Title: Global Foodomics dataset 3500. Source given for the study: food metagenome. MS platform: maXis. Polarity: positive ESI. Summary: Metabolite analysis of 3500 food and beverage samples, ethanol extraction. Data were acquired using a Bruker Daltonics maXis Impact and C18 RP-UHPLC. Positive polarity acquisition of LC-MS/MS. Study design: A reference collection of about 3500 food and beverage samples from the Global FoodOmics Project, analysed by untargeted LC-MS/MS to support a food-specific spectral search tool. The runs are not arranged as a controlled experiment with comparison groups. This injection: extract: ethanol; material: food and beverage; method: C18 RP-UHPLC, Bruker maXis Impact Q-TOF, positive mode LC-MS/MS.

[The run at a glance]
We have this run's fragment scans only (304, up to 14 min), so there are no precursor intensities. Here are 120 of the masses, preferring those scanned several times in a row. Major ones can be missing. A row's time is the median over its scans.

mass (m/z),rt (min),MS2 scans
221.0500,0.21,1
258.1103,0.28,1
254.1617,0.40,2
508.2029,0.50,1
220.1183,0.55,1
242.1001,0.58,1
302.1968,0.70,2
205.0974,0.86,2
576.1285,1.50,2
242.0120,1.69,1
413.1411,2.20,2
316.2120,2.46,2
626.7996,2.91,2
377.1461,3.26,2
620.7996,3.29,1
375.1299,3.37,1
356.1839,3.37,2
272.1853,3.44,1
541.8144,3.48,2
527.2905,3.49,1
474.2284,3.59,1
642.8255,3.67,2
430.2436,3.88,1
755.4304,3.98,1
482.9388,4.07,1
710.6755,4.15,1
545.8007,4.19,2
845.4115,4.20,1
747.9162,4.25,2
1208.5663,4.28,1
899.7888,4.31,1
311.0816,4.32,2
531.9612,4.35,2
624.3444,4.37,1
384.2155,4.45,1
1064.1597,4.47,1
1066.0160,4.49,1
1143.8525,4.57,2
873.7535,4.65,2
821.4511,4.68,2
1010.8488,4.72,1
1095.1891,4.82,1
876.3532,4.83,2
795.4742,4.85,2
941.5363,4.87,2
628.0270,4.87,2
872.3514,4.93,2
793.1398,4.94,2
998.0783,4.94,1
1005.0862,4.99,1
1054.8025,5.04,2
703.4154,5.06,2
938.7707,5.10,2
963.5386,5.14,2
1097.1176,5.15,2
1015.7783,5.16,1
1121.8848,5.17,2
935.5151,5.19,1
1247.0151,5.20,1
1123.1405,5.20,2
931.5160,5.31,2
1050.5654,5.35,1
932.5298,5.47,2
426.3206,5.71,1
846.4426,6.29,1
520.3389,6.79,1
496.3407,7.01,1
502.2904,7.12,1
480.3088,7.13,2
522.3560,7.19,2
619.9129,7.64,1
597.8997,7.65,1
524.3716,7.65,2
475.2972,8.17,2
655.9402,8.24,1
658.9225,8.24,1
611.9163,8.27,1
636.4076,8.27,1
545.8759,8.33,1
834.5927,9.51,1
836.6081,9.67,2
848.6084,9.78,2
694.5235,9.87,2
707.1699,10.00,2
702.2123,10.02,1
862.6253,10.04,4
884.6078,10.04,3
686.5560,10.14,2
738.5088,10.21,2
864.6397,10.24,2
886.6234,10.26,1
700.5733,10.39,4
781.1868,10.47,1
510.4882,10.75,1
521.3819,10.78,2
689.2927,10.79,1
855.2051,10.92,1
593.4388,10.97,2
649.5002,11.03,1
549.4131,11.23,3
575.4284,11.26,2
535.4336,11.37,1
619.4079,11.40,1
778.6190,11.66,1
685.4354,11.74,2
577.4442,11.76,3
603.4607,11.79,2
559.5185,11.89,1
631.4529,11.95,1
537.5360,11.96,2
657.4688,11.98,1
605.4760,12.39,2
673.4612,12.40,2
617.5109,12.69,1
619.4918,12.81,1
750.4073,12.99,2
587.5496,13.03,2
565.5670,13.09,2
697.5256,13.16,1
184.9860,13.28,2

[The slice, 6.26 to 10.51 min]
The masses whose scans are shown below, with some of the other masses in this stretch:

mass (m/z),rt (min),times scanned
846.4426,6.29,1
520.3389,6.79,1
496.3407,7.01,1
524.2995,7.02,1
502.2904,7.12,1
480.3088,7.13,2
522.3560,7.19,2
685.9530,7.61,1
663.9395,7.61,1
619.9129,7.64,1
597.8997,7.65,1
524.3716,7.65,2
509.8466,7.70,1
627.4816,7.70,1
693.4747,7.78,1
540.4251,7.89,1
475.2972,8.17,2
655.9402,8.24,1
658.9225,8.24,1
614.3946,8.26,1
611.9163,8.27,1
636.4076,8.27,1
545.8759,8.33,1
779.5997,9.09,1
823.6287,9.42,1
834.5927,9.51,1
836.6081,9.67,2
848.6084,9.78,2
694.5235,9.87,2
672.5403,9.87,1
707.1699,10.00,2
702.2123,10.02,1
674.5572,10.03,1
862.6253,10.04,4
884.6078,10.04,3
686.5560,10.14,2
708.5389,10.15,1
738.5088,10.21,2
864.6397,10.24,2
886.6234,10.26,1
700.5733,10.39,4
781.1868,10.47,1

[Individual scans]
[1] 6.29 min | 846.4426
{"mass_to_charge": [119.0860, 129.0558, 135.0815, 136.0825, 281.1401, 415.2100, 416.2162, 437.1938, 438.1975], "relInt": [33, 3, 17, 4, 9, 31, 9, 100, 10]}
By mass alone: 135.0815 C9H11O+, 119.0860 C9H11+.

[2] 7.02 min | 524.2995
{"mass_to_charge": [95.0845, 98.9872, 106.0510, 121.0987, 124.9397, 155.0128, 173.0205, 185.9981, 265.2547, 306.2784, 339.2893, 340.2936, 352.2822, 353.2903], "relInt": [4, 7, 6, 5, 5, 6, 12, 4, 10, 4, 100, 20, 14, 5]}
The ion is C24H47NO9P+. A better scan would help confirm this.

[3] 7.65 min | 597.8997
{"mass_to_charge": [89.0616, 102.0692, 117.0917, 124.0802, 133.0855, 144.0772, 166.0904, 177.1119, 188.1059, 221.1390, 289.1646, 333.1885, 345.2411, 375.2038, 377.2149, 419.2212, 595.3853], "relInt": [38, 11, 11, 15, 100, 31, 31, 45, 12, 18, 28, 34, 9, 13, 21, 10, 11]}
By mass alone: 144.0772 C5H10N3O2+, 117.0917 C6H13O2+.

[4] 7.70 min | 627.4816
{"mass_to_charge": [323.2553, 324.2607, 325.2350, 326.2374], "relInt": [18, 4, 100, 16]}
Tentative composition C34H68NaO8+. A better scan would help confirm this.

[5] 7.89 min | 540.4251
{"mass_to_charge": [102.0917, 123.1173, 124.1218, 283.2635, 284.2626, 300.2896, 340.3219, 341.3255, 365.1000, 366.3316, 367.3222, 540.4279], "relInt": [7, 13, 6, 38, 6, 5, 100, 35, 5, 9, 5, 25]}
Ion C31H58NO6+, likely [M+H]+ of C31H57NO6; structure open. Estimated probability 0.81. Likely class: Fatty Acyls.
Fragment ions: 102.0917 C5H12NO+; 123.1173 C9H15+; 340.3219 C21H42NO2+; 367.3222 C23H43O3+ loss of C8H15NO3; 540.4279 precursor
Structure candidates for C31H57NO6 [M+H]+, most likely first: 0.23 CCCCCCCCCCCCCCCC(=O)OCCN1C(C)(C)CC(OC(=O)CCC(=O)O)CC1(C)C (in silico); 0.77 something else

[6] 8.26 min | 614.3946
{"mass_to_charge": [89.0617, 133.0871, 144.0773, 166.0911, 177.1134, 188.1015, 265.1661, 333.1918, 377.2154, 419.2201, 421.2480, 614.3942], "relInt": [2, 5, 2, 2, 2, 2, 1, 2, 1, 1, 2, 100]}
By mass alone: 144.0773 C5H10N3O2+, 133.0871 C6H13O3+.

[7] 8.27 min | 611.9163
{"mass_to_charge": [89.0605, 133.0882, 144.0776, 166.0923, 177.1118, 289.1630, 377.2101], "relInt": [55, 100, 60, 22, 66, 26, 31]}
By mass alone: 144.0776 C5H10N3O2+, 89.0605 C4H9O2+.

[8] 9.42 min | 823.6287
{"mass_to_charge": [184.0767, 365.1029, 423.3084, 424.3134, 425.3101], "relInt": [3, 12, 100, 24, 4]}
Tentative composition C46H88NaO10+. Estimated probability 0.81.
Fragment ions: 423.3084 C32H39+

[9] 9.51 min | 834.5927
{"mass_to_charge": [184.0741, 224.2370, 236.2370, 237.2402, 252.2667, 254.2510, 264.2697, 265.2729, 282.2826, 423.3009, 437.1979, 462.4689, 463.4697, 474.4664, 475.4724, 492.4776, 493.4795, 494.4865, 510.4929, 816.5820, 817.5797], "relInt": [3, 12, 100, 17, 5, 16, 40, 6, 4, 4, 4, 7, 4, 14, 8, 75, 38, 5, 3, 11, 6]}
The ion is C44H84NO13+. A better scan would help confirm this.

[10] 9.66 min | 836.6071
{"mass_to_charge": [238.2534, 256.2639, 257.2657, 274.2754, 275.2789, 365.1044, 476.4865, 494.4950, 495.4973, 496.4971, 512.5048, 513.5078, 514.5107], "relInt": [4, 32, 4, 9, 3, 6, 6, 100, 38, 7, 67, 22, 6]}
Probably Hex2Cer 32:0;O2, C44H85NO13, as [M+H]+. Estimated probability 0.73.
Fragment ions: 238.2534 C16H32N+; 256.2639 C16H34NO+; 274.2754 C16H36NO2+; 476.4865 C32H62NO+; 494.4950 C32H64NO2+; 512.5048 C32H66NO3+

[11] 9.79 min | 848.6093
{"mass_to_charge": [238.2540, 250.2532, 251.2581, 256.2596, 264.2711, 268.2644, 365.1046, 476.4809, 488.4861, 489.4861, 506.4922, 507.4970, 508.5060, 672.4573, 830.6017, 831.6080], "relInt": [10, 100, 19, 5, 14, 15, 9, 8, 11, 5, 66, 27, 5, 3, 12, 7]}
The ion is C45H86NO13+.

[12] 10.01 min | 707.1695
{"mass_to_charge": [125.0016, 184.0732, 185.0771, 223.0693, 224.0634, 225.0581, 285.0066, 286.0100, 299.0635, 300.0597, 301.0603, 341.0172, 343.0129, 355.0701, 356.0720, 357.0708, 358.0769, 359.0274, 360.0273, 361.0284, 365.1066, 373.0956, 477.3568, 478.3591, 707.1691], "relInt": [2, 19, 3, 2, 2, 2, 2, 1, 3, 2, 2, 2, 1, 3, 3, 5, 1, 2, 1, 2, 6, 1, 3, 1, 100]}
Likely siloxane background ion. A better scan would help confirm this. Estimated probability 0.93.

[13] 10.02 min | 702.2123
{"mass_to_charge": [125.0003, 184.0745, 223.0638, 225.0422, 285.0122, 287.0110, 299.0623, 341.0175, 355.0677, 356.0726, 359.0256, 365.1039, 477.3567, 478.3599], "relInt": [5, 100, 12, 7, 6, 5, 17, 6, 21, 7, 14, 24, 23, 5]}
Likely siloxane background ion. Estimated probability 0.95.

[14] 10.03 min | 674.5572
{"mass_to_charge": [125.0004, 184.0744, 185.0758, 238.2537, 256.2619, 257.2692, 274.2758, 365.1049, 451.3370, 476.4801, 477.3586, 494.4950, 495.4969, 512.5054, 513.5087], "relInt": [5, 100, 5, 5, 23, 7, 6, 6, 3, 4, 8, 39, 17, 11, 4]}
Neutral losses: C6H10O5 to 512.5054, C6H12O6 to 494.4950.

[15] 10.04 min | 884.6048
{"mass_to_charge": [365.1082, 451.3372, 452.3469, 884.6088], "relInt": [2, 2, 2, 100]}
Probably Hex2Cer 34:1;O2, C46H87NO13, as [M+Na]+. A better scan would help confirm this. Estimated probability 0.73.
Fragment ions: 365.1082 C12H22NaO11+; 452.3469 C34H44+•; 884.6088 precursor

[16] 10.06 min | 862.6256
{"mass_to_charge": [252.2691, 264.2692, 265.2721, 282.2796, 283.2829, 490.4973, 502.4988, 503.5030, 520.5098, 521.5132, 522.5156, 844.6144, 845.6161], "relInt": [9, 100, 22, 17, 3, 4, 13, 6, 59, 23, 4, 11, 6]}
Elutes with scan 15, and the two masses fit one molecule, C46H87NO13, as [M+Na]+ there and [M+H]+ here. Hex2Cer 18:1;O2/16:0, C46H87NO13, [M+H]+ (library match). (dihexosylceramide).
Fragment ions: 252.2691 C17H34N+; 264.2692 C18H34N+; 282.2796 C18H36NO+; 520.5098 C34H66NO2+

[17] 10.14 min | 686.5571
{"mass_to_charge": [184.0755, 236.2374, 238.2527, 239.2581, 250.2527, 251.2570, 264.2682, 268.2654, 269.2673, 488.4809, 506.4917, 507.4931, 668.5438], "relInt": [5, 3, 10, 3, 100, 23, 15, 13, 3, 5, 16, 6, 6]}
The ion is C39H76NO8+. A better scan would help confirm this.

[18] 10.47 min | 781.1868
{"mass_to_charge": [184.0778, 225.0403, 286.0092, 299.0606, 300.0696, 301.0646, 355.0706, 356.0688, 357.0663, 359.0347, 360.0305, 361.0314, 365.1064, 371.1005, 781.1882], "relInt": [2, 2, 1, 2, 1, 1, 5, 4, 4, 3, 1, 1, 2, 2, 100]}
Likely siloxane background ion. Estimated probability 0.95.

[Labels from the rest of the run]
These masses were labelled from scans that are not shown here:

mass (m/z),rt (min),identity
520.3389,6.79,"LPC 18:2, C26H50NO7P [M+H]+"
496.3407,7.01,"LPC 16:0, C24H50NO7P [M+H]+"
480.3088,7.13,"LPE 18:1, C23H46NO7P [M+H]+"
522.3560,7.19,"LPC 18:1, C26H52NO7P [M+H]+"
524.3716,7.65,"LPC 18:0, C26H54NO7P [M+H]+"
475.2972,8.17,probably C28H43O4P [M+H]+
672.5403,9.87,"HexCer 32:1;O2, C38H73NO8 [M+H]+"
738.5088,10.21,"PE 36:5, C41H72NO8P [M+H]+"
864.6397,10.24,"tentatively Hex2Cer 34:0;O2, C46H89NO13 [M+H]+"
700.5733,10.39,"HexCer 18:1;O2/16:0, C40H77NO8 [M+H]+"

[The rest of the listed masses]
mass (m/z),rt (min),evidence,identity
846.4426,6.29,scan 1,unassigned
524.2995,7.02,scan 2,probably C24H47NO9P+
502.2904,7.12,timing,probably [M+Na]+ of the molecule that gives 480.3088 (LPE 18:1)
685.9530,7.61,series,"likely an ethoxylated polymer, one of a series 44.026 Da apart in neutral mass"
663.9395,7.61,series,"likely an ethoxylated polymer, one of a series 44.026 Da apart in neutral mass"
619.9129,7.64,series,"likely an ethoxylated polymer, one of a series 44.026 Da apart in neutral mass"
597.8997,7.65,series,"likely an ethoxylated polymer, one of a series 44.026 Da apart in neutral mass"
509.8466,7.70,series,"likely an ethoxylated polymer, one of a series 44.026 Da apart in neutral mass"
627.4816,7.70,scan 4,tentatively C34H68NaO8+
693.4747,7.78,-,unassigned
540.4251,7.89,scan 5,probably C31H57NO6 [M+H]+
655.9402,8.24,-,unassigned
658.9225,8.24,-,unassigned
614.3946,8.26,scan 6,unassigned
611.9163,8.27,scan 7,unassigned
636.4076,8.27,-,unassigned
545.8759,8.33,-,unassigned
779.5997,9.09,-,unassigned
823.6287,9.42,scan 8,tentatively C46H88NaO10+
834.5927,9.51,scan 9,probably C44H84NO13+
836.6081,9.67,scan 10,"likely Hex2Cer 32:0;O2, C44H85NO13 [M+H]+"
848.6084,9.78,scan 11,probably C45H86NO13+
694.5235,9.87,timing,probably [M+Na]+ of the molecule that gives 672.5403 (HexCer 32:1;O2)
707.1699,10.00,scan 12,probably a siloxane background ion
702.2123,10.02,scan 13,probably a siloxane background ion
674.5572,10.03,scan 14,unassigned
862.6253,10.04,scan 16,"putatively Hex2Cer 18:1;O2/16:0, C46H87NO13 [M+H]+"
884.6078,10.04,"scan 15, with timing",probably [M+Na]+ of the molecule that gives 862.6253 (putatively Hex2Cer 18:1;O2/16:0)
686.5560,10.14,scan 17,probably C39H76NO8+
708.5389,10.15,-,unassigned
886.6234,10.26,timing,probably [M+Na]+ of the molecule that gives 864.6397 (tentatively Hex2Cer 34:0;O2)
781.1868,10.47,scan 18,probably a siloxane background ion

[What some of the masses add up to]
- At 7.13 min, 2 masses probably come from one molecule, LPE 18:1 (C23H46NO7P): 480.3088 [M+H]+ and 502.2904 [M+Na]+.
- At 9.87 min, 2 masses probably come from one molecule, HexCer 32:1;O2 (C38H73NO8): 672.5403 [M+H]+ and 694.5235 [M+Na]+.
- At 10.04 min, 2 masses probably come from one molecule, putatively Hex2Cer 18:1;O2/16:0 (C46H87NO13): 862.6253 [M+H]+ and 884.6078 [M+Na]+.
- At 10.24 min, 2 masses probably come from one molecule, tentatively Hex2Cer 34:0;O2 (C46H89NO13): 864.6397 [M+H]+ and 886.6234 [M+Na]+.